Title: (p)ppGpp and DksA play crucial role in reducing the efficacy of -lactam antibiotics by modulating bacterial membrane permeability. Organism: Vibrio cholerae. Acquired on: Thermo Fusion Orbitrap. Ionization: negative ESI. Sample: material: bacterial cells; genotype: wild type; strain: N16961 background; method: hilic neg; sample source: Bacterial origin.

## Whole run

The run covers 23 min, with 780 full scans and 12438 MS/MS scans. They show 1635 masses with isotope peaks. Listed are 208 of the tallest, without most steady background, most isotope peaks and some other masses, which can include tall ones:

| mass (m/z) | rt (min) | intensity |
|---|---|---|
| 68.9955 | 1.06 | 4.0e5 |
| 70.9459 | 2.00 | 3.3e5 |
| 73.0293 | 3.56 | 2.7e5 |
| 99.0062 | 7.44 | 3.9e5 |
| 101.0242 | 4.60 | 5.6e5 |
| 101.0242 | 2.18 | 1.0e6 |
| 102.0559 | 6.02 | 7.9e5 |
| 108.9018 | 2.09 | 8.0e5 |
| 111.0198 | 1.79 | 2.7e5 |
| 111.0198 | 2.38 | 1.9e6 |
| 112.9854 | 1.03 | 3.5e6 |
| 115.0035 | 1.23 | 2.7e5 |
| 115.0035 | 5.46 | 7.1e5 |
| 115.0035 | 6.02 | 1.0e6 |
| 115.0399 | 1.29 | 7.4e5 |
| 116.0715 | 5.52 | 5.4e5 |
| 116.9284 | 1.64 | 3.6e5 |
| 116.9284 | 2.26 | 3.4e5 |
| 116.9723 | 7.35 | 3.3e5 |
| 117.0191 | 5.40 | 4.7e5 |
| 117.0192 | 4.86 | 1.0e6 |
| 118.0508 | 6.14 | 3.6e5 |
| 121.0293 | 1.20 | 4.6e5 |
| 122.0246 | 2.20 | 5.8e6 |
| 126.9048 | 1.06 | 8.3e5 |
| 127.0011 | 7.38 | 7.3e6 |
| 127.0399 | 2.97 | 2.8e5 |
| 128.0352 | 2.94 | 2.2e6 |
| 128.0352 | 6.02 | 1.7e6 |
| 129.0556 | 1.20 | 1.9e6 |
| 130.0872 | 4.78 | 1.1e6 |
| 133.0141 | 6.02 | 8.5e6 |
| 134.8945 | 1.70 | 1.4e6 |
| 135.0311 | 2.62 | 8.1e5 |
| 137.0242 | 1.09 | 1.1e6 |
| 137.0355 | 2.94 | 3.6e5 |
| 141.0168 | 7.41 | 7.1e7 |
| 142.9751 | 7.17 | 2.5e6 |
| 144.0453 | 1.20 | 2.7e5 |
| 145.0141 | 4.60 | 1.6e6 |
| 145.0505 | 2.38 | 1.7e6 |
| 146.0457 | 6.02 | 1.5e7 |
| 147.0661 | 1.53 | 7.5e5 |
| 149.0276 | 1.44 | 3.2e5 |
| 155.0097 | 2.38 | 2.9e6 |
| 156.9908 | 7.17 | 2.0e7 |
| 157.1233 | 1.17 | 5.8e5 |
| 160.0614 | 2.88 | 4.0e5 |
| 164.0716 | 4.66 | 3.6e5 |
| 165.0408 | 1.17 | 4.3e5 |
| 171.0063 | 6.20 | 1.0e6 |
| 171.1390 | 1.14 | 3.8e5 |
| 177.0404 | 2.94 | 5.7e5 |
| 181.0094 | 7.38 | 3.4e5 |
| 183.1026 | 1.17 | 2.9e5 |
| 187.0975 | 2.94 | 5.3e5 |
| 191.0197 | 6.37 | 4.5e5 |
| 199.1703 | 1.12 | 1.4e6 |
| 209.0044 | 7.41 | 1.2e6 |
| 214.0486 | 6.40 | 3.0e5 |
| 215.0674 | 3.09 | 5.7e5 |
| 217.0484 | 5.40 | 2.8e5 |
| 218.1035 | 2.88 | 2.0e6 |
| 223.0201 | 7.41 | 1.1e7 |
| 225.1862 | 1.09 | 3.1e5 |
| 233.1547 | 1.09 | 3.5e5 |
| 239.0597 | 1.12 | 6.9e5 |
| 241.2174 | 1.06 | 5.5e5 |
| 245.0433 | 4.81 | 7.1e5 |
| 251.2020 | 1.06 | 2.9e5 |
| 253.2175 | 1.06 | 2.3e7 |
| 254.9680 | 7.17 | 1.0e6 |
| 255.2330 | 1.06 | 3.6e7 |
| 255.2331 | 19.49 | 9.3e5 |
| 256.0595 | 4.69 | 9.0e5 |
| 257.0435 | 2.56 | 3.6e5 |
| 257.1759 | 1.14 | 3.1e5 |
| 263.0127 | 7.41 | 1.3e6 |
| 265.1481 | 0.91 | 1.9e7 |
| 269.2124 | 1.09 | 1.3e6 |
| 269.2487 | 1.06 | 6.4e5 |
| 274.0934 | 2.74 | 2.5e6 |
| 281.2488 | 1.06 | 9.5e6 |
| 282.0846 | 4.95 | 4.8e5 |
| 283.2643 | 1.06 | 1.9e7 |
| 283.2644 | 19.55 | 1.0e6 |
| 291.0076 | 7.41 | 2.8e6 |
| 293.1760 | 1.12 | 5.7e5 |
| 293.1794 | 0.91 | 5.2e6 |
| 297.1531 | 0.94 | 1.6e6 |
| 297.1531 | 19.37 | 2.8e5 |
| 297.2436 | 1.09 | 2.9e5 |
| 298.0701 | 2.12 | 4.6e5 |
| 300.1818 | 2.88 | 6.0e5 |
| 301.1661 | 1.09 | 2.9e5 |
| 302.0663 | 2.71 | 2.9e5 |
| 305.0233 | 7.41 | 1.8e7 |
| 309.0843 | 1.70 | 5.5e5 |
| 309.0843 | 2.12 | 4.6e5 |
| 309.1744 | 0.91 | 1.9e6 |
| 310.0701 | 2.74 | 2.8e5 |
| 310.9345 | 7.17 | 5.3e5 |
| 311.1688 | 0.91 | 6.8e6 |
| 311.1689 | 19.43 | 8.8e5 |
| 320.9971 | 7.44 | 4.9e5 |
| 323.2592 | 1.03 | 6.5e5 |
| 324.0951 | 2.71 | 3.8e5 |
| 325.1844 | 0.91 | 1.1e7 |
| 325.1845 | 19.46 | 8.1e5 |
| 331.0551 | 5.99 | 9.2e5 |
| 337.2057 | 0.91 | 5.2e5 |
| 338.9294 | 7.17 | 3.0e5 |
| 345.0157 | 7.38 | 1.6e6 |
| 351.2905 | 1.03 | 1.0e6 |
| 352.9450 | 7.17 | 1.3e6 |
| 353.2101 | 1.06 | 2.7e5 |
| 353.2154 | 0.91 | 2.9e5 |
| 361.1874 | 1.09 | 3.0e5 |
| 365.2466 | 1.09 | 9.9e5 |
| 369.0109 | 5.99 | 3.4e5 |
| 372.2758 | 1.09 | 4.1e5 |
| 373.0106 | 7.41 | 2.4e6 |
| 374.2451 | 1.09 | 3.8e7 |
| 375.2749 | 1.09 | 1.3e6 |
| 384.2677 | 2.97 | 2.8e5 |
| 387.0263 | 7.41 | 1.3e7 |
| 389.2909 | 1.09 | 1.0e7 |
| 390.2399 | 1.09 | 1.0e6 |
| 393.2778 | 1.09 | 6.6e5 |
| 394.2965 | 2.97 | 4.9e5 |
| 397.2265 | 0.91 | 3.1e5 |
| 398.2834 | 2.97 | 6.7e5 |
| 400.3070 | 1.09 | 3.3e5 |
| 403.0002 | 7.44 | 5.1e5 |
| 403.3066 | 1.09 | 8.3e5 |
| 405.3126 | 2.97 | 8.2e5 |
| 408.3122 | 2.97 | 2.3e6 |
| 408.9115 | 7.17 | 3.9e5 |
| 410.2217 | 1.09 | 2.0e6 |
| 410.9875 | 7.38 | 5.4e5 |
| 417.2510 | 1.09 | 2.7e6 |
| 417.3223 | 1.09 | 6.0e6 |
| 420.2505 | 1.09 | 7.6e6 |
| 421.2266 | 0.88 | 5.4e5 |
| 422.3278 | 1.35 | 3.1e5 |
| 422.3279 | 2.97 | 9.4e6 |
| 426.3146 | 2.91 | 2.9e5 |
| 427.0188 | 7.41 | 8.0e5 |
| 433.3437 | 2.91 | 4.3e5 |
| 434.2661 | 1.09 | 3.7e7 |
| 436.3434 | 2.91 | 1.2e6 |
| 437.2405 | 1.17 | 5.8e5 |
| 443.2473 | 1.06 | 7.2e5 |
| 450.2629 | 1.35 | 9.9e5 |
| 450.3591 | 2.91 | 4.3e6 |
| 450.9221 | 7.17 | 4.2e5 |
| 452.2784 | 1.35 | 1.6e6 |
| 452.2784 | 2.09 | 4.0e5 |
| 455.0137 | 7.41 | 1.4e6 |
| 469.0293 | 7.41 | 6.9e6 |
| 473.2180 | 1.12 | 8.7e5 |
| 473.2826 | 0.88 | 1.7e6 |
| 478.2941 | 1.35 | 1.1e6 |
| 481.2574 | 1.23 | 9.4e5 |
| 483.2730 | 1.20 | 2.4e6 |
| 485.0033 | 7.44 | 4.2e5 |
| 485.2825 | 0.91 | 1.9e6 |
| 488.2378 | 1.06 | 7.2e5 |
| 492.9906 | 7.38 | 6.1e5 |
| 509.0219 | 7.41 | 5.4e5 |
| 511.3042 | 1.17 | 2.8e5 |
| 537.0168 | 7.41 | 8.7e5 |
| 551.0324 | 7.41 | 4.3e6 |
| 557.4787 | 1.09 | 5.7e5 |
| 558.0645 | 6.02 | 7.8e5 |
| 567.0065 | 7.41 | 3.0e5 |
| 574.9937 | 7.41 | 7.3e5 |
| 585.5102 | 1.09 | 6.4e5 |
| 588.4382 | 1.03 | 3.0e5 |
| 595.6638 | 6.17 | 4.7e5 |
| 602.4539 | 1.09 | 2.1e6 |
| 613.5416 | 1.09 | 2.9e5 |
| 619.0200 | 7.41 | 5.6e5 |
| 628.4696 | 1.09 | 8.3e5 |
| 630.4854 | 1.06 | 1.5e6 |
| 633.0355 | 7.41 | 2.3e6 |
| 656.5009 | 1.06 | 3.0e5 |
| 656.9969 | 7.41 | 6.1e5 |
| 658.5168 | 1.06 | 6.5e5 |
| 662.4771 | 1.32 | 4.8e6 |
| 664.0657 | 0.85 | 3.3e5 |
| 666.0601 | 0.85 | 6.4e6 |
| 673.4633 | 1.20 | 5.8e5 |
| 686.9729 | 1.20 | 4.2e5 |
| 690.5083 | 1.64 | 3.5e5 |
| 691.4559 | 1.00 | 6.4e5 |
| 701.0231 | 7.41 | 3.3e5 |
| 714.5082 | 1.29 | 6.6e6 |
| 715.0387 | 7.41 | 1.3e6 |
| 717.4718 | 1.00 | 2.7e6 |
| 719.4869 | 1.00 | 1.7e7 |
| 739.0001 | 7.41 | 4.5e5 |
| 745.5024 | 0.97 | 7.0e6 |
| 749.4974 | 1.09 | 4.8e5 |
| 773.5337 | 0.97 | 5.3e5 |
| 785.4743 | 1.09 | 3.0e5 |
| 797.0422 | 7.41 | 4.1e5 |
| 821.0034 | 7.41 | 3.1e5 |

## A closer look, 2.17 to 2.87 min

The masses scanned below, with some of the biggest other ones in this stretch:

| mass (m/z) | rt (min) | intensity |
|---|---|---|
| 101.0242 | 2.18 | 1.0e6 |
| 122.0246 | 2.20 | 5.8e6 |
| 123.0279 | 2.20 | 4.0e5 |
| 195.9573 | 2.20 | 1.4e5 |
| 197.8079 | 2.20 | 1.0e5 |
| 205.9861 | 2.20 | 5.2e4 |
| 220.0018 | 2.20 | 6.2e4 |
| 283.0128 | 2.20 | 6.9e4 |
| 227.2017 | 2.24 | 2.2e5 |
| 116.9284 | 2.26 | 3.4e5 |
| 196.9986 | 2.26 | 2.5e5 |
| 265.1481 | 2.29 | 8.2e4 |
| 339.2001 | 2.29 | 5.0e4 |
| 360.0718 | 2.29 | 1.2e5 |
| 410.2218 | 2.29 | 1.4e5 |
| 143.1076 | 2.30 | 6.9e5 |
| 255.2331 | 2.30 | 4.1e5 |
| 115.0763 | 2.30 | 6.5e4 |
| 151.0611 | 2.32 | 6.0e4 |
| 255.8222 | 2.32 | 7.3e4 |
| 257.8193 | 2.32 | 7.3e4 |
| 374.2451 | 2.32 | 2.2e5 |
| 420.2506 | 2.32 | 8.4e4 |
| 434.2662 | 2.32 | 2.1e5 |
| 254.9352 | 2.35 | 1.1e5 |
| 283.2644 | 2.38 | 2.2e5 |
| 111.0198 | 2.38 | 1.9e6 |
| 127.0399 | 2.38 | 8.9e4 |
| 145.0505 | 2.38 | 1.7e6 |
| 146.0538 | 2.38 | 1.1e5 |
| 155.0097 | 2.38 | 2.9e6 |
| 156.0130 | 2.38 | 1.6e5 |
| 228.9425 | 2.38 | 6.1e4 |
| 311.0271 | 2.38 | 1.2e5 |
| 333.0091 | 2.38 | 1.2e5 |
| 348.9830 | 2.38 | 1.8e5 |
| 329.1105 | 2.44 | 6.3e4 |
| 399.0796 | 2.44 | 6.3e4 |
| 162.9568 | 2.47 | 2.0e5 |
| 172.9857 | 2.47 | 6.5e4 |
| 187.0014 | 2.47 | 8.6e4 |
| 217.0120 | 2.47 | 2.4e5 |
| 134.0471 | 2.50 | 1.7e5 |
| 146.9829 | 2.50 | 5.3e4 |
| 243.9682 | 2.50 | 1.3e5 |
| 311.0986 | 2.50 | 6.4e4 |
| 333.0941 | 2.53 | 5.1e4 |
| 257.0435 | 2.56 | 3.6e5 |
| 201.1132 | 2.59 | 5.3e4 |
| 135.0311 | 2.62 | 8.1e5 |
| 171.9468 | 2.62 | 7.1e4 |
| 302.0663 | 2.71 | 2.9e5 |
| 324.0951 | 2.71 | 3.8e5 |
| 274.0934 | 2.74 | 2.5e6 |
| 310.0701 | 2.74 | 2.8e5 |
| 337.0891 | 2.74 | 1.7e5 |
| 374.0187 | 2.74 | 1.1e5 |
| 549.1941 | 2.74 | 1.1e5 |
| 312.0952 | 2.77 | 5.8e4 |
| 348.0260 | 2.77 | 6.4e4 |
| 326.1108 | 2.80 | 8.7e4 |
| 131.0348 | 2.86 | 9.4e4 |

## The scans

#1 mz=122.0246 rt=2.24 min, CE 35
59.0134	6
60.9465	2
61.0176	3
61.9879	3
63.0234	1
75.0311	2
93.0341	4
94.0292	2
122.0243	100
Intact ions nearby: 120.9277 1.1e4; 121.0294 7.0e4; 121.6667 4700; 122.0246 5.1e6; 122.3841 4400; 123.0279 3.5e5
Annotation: Precursor loses CO to 94.0292. Composition C6H4NO2-; not identified further. This scan alone may not settle the call.

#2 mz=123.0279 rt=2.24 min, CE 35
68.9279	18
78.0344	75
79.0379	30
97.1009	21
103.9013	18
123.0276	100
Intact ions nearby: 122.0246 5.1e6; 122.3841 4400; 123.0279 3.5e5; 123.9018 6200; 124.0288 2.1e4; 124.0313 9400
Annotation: Tentative composition C6H4NO2-. What was isolated is the M+1 isotope of that ion.

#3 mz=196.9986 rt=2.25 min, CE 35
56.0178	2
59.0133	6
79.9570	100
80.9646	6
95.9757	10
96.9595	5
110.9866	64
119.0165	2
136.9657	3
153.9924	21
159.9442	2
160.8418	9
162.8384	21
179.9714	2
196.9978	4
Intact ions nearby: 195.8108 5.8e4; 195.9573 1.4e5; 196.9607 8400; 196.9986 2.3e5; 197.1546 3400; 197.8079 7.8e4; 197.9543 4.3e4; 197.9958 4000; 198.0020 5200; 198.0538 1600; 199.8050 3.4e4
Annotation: Reads as inorganic or metal-containing ion. (p = 0.80)

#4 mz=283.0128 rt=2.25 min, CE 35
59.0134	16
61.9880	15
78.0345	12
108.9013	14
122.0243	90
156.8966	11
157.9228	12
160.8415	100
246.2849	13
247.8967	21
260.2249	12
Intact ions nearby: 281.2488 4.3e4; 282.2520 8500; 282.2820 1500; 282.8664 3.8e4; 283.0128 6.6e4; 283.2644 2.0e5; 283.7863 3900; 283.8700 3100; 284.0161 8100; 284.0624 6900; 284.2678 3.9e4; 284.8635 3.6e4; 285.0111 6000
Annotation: No formula scored well. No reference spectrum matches. The spectrum may be mixed.

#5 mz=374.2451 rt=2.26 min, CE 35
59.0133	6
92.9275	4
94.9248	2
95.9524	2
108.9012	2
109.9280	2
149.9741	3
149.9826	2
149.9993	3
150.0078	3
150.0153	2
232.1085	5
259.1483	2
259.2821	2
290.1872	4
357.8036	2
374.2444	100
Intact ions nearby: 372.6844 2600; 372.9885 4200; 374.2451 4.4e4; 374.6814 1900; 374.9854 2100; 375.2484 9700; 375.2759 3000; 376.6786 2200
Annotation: Tentative composition C21H32N3O3-. Another ion of the same compound would help confirm this.

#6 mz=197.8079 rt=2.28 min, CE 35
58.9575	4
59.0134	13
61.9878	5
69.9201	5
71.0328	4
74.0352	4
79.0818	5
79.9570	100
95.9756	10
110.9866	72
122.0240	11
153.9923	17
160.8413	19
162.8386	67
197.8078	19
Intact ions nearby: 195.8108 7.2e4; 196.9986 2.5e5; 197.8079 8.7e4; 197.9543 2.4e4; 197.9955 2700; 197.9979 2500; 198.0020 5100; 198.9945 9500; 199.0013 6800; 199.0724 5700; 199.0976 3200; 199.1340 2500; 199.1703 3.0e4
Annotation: Reads as inorganic or metal-containing ion. (p = 0.80)

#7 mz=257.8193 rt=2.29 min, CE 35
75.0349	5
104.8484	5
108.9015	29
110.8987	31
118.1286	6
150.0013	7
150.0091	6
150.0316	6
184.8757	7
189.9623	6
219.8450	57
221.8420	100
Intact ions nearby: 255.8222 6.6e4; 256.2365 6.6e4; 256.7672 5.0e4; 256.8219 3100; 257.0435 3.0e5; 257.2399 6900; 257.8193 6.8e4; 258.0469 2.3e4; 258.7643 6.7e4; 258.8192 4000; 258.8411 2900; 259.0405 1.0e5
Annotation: Reads as inorganic or metal-containing ion. (p = 0.80)

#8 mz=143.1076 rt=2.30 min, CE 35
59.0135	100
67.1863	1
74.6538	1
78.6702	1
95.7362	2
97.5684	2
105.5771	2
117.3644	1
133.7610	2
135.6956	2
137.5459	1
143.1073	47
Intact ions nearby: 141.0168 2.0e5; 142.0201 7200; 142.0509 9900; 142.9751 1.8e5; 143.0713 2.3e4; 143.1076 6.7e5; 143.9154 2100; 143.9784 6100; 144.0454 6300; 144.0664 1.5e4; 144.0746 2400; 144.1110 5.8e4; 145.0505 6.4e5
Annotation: Likely formula C8H16O2 ([M-H]-, ion C8H15O2-). This scan alone may not settle the call. (p = 0.75).
Possible structures for C8H16O2 [M-H]- (probability):
Hexyl acetate, CCCCCCOC(C)=O: 0.22
not listed: 0.78

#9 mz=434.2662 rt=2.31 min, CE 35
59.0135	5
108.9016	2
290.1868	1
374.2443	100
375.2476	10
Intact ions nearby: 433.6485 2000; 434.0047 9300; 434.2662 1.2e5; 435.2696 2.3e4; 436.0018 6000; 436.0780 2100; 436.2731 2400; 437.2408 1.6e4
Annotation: Precursor loses C2H4O2 to 374.2443. Likely formula C21H33N3O3 ([M+CH3COO]-, ion C23H36N3O5-). (p = 0.78). Likely class: Benzene and substituted derivatives.
Possible structures for C21H33N3O3 [M+CH3COO]- (probability):
CC(C)(C)C(=O)Nc1cc(NC(=O)C(C)(C)C)cc(NC(=O)C(C)(C)C)c1: 0.31
N-[3,5-bis(3-methylbutanoylamino)phenyl]-3-methylbutanamide, CC(C)CC(=O)Nc1cc(NC(=O)CC(C)C)cc(NC(=O)CC(C)C)c1: 0.04
not listed: 0.65

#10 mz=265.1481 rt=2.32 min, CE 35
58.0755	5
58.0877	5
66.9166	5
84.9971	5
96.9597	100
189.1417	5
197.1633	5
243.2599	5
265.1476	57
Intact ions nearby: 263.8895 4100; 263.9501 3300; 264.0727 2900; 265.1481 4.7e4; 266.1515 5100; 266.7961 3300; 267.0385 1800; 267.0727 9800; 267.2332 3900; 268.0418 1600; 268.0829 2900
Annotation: Tentative composition C12H25O4S-. (p = 0.70) Likely class: Organic sulfuric acids and derivatives.

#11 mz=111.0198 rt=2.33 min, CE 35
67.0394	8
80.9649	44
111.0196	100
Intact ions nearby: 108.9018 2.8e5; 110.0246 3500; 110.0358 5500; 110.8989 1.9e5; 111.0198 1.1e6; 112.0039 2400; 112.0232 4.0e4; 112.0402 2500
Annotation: Composition C4H3N2O2-; not identified further. Possibly formed in the source.

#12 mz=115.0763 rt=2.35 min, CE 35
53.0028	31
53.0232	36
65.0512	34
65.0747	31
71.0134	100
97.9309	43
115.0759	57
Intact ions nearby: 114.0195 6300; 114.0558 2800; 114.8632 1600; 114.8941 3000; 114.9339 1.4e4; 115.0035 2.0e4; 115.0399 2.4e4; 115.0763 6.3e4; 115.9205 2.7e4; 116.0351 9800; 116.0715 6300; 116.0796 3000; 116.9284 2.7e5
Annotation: Composition C6H11O2-; not identified further. This scan alone may not settle the call. The spectrum may be mixed.

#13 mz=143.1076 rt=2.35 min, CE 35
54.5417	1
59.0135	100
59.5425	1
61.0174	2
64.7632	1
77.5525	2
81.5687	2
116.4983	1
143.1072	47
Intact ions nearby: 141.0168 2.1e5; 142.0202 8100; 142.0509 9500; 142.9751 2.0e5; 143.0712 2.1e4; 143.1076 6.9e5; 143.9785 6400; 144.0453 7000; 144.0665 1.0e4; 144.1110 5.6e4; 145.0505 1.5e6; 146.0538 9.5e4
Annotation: Likely formula C8H16O2 ([M-H]-, ion C8H15O2-). (p = 0.85).
Possible structures for C8H16O2 [M-H]- (probability):
octanoate, CCCCCCCC(=O)O: 0.27
Hexyl acetate, CCCCCCOC(C)=O: 0.06
not listed: 0.67

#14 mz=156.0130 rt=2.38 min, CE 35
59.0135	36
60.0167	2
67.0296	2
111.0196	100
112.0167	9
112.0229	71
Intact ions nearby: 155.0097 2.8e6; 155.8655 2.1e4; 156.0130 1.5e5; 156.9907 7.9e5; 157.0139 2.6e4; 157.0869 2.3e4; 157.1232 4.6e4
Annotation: Precursor loses CO2 to 112.0229. Likely formula C5H4N2O4 ([M-H]-, ion C5H3N2O4-). What was isolated is the M+1 isotope of that ion. (p = 0.88)

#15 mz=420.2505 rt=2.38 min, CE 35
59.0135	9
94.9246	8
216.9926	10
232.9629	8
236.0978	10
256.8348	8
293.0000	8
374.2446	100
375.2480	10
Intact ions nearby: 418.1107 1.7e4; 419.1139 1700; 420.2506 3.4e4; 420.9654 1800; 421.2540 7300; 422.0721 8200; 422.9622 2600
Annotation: Elutes with scan 9, and together they fit one molecule, C21H33N3O3, as [M+CH3COO]- there and [M+HCOO]- here. Without that clue: Precursor loses CH2O2 to 374.2446. Ranked ion formulas (unconfirmed): C22H34N3O5-, score 0.57. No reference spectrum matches.

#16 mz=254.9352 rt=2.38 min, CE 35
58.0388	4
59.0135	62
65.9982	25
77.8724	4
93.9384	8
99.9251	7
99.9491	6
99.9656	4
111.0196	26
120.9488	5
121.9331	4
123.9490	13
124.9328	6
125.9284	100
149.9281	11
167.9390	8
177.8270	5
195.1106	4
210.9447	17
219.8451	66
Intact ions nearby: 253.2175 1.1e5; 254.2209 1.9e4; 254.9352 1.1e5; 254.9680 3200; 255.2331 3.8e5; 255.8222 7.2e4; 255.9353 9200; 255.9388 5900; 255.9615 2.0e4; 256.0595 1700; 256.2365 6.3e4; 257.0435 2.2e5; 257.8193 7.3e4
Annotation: Reads as inorganic or metal-containing ion. (p = 0.80) The spectrum may be mixed.

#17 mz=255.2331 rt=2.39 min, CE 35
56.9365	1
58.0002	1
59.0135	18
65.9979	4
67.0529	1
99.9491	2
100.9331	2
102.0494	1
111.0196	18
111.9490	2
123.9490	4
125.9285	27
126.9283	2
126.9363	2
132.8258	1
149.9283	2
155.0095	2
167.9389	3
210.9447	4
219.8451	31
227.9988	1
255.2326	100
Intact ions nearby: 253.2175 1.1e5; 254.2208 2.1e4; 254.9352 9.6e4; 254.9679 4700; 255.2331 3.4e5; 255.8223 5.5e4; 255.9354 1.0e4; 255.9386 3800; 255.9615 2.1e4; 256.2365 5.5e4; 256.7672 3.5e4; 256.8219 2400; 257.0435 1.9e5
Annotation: Composition C16H31O2-; not identified further. Possibly formed in the source.

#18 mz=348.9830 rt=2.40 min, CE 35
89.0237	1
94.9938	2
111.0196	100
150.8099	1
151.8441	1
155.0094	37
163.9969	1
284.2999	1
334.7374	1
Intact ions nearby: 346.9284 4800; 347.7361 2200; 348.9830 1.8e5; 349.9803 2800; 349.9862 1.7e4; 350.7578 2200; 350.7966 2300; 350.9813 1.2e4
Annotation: Ranked ion formulas (unconfirmed): C8H6N4O10P-, score 0.63. Top candidate: [M-H]- of C8H7N4O10P. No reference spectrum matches.

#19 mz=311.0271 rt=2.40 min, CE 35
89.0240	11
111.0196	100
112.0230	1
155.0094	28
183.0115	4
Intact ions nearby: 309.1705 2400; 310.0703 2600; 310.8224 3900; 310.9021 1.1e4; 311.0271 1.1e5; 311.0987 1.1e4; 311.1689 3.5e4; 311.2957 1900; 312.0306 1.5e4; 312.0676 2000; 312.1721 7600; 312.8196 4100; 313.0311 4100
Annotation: Composition C10H7N4O8-; not identified further. (p = 0.92)

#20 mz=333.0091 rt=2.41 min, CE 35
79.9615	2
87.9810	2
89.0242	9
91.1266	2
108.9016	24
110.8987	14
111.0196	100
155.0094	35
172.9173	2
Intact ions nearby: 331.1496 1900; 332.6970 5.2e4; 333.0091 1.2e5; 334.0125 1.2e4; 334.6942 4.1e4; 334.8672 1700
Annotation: Composition C10H6N4NaO8-; not identified further. Another ion of the same compound would help confirm this. (p = 0.90)

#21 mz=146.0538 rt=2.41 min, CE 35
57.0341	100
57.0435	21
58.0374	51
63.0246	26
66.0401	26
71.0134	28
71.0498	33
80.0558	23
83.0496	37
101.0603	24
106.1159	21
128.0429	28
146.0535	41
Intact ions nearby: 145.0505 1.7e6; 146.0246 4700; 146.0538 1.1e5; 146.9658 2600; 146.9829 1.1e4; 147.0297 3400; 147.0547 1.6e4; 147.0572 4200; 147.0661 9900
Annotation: Precursor loses H2O to 128.0429. Tentative composition C6H9O4-. What was isolated is the M+1 isotope of that ion. (p = 0.65)

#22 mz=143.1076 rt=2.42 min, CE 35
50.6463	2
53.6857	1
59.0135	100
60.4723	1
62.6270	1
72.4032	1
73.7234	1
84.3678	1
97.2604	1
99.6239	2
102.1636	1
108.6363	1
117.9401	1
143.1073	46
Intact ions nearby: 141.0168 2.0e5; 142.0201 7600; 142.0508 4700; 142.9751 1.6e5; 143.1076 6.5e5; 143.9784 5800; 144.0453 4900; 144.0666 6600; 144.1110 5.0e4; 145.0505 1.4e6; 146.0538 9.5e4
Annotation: Likely formula C8H16O2 ([M-H]-, ion C8H15O2-). This scan alone may not settle the call. (p = 0.70).
Possible structures for C8H16O2 [M-H]- (probability):
Hexyl acetate, CCCCCCOC(C)=O: 0.22
not listed: 0.78

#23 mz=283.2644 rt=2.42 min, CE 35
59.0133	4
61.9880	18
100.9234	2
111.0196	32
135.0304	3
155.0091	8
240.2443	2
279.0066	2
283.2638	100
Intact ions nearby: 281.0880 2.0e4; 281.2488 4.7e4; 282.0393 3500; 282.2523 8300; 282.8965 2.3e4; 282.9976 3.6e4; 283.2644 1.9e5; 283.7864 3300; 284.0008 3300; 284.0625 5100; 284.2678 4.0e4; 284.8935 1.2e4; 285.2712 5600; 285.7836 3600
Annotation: Tentative composition C18H35O2-.

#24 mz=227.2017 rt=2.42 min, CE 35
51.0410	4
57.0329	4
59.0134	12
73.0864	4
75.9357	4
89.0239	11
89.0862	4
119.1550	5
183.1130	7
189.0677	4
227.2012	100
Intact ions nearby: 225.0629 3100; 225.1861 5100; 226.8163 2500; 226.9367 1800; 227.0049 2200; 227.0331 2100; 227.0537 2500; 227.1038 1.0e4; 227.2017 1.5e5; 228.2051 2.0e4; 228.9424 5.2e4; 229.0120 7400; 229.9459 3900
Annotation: Composition C14H27O2-; not identified further. Possibly formed in the source.

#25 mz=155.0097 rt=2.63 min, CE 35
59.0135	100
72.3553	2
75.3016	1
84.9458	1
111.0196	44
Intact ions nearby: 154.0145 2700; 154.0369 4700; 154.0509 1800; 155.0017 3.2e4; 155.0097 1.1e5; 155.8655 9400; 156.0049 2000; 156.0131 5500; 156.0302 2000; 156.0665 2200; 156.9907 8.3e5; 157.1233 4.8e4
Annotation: Precursor loses CO2 to 111.0196. Likely formula C5H4N2O4 ([M-H]-, ion C5H3N2O4-). (p = 0.88).
Possible structures for C5H4N2O4 [M-H]- (probability):
Orotic acid, O=C(O)c1cc(O)nc(O)n1: 0.26
2-acetyloxyimino-2-cyanoacetic acid, CC(=O)ON=C(C#N)C(=O)O: 0.04
1H-pyrazole-3,5-dicarboxylic acid, O=C(O)c1cc(C(=O)O)[nH]n1: 0.03
not listed: 0.67

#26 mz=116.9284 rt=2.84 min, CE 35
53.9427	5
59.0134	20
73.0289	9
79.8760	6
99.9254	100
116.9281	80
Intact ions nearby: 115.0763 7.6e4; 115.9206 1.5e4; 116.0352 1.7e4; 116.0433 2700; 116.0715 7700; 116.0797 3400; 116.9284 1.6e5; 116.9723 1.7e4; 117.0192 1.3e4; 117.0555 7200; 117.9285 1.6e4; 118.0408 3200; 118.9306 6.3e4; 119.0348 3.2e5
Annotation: No formula scored well. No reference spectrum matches.

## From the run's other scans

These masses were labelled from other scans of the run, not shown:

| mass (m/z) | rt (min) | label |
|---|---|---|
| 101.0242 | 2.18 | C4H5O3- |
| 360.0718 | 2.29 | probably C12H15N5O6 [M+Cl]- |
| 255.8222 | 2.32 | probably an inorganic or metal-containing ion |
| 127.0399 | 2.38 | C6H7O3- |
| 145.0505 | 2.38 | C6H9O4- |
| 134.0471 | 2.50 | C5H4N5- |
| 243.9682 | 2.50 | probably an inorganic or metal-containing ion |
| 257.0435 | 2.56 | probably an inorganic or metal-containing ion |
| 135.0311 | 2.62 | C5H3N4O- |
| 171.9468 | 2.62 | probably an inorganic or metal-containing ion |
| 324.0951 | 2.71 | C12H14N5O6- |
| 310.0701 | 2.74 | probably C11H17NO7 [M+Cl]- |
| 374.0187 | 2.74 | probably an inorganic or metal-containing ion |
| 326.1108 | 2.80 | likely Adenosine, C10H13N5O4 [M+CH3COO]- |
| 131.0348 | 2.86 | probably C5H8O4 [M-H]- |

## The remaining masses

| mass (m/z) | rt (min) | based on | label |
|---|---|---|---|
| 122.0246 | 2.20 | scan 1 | probably C6H4NO2- |
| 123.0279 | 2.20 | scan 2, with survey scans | probably an isotope peak of 122.0246 |
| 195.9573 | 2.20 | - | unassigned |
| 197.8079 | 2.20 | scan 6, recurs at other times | probably an inorganic or metal-containing ion (perhaps background, or a peak's tail) |
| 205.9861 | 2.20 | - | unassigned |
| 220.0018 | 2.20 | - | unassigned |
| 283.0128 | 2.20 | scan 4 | unassigned |
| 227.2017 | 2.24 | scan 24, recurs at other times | probably C14H27O2- (perhaps background, or a peak's tail) |
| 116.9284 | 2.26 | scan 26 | unassigned |
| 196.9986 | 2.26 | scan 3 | probably an inorganic or metal-containing ion |
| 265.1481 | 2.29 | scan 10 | tentatively C12H25O4S- |
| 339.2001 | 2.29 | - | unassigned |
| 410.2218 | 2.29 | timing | probably [M+Cl]- of the molecule that gives 434.2662 (C21H33N3O3) |
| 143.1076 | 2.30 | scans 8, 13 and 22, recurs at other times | probably C8H16O2 [M-H]- (perhaps background, or a peak's tail) |
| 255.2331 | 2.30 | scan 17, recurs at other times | probably C16H31O2- (perhaps background, or a peak's tail) |
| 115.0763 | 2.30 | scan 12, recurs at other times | probably C6H11O2- (the spectrum may be mixed) (perhaps background, or a peak's tail) |
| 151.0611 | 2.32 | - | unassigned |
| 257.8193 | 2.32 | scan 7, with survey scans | probably an isotope peak of 255.8222 |
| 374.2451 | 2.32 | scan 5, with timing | probably [M-H]- of the molecule that gives 434.2662 (C21H33N3O3) |
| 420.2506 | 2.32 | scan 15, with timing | probably [M+HCOO]- of the molecule that gives 434.2662 (C21H33N3O3) |
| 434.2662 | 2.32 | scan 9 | probably C21H33N3O3 [M+CH3COO]- |
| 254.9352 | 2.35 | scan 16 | probably an inorganic or metal-containing ion |
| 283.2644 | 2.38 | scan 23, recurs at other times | tentatively C18H35O2- (perhaps background, or a peak's tail) |
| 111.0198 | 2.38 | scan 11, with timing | C4H3N2O2-, probably an in-source fragment of the molecule that gives 155.0097 (C5H4N2O4) |
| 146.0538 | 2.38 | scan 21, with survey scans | probably an isotope peak of 145.0505 |
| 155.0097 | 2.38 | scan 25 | probably C5H4N2O4 [M-H]- |
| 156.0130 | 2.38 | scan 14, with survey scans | probably an isotope peak of 155.0097 |
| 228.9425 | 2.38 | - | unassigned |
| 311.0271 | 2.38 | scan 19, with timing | probably [2M-H]- of the molecule that gives 155.0097 (C5H4N2O4) |
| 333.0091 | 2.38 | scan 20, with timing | probably [2M+Na-2H]- of the molecule that gives 155.0097 (C5H4N2O4) |
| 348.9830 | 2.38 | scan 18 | unassigned |
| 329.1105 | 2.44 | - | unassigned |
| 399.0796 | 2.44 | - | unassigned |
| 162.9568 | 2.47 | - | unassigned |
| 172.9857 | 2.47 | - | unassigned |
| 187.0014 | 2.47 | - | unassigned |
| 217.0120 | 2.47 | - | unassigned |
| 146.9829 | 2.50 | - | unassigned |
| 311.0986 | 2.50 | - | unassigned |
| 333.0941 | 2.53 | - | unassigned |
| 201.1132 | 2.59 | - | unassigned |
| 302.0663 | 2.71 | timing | probably [M+Cl]- of the molecule that gives 326.1108 (likely Adenosine) |
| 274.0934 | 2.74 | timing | probably [M-H]- of the molecule that gives 310.0701 (C11H17NO7) |
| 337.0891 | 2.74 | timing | probably [M+NO3]- of the molecule that gives 310.0701 (C11H17NO7) |
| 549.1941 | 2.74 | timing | probably [2M-H]- of the molecule that gives 310.0701 (C11H17NO7) |
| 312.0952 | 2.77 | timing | probably [M+HCOO]- of the molecule that gives 326.1108 (likely Adenosine) |
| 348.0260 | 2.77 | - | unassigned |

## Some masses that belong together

- At 2.32 min, 4 masses probably come from one molecule, C21H33N3O3: 434.2662 [M+CH3COO]-, 374.2451 [M-H]-, 420.2506 [M+HCOO]- and 410.2218 [M+Cl]-.
- At 2.38 min, 4 masses probably come from one molecule, C5H4N2O4: 155.0097 [M-H]-, 311.0271 [2M-H]-, 333.0091 [2M+Na-2H]- and 111.0198 fragment.
- At 2.74 min, 4 masses probably come from one molecule, C11H17NO7: 310.0701 [M+Cl]-, 274.0934 [M-H]-, 337.0891 [M+NO3]- and 549.1941 [2M-H]-.
- At 2.80 min, 3 masses probably come from one molecule, likely Adenosine (C10H13N5O4): 326.1108 [M+CH3COO]-, 312.0952 [M+HCOO]- and 302.0663 [M+Cl]-.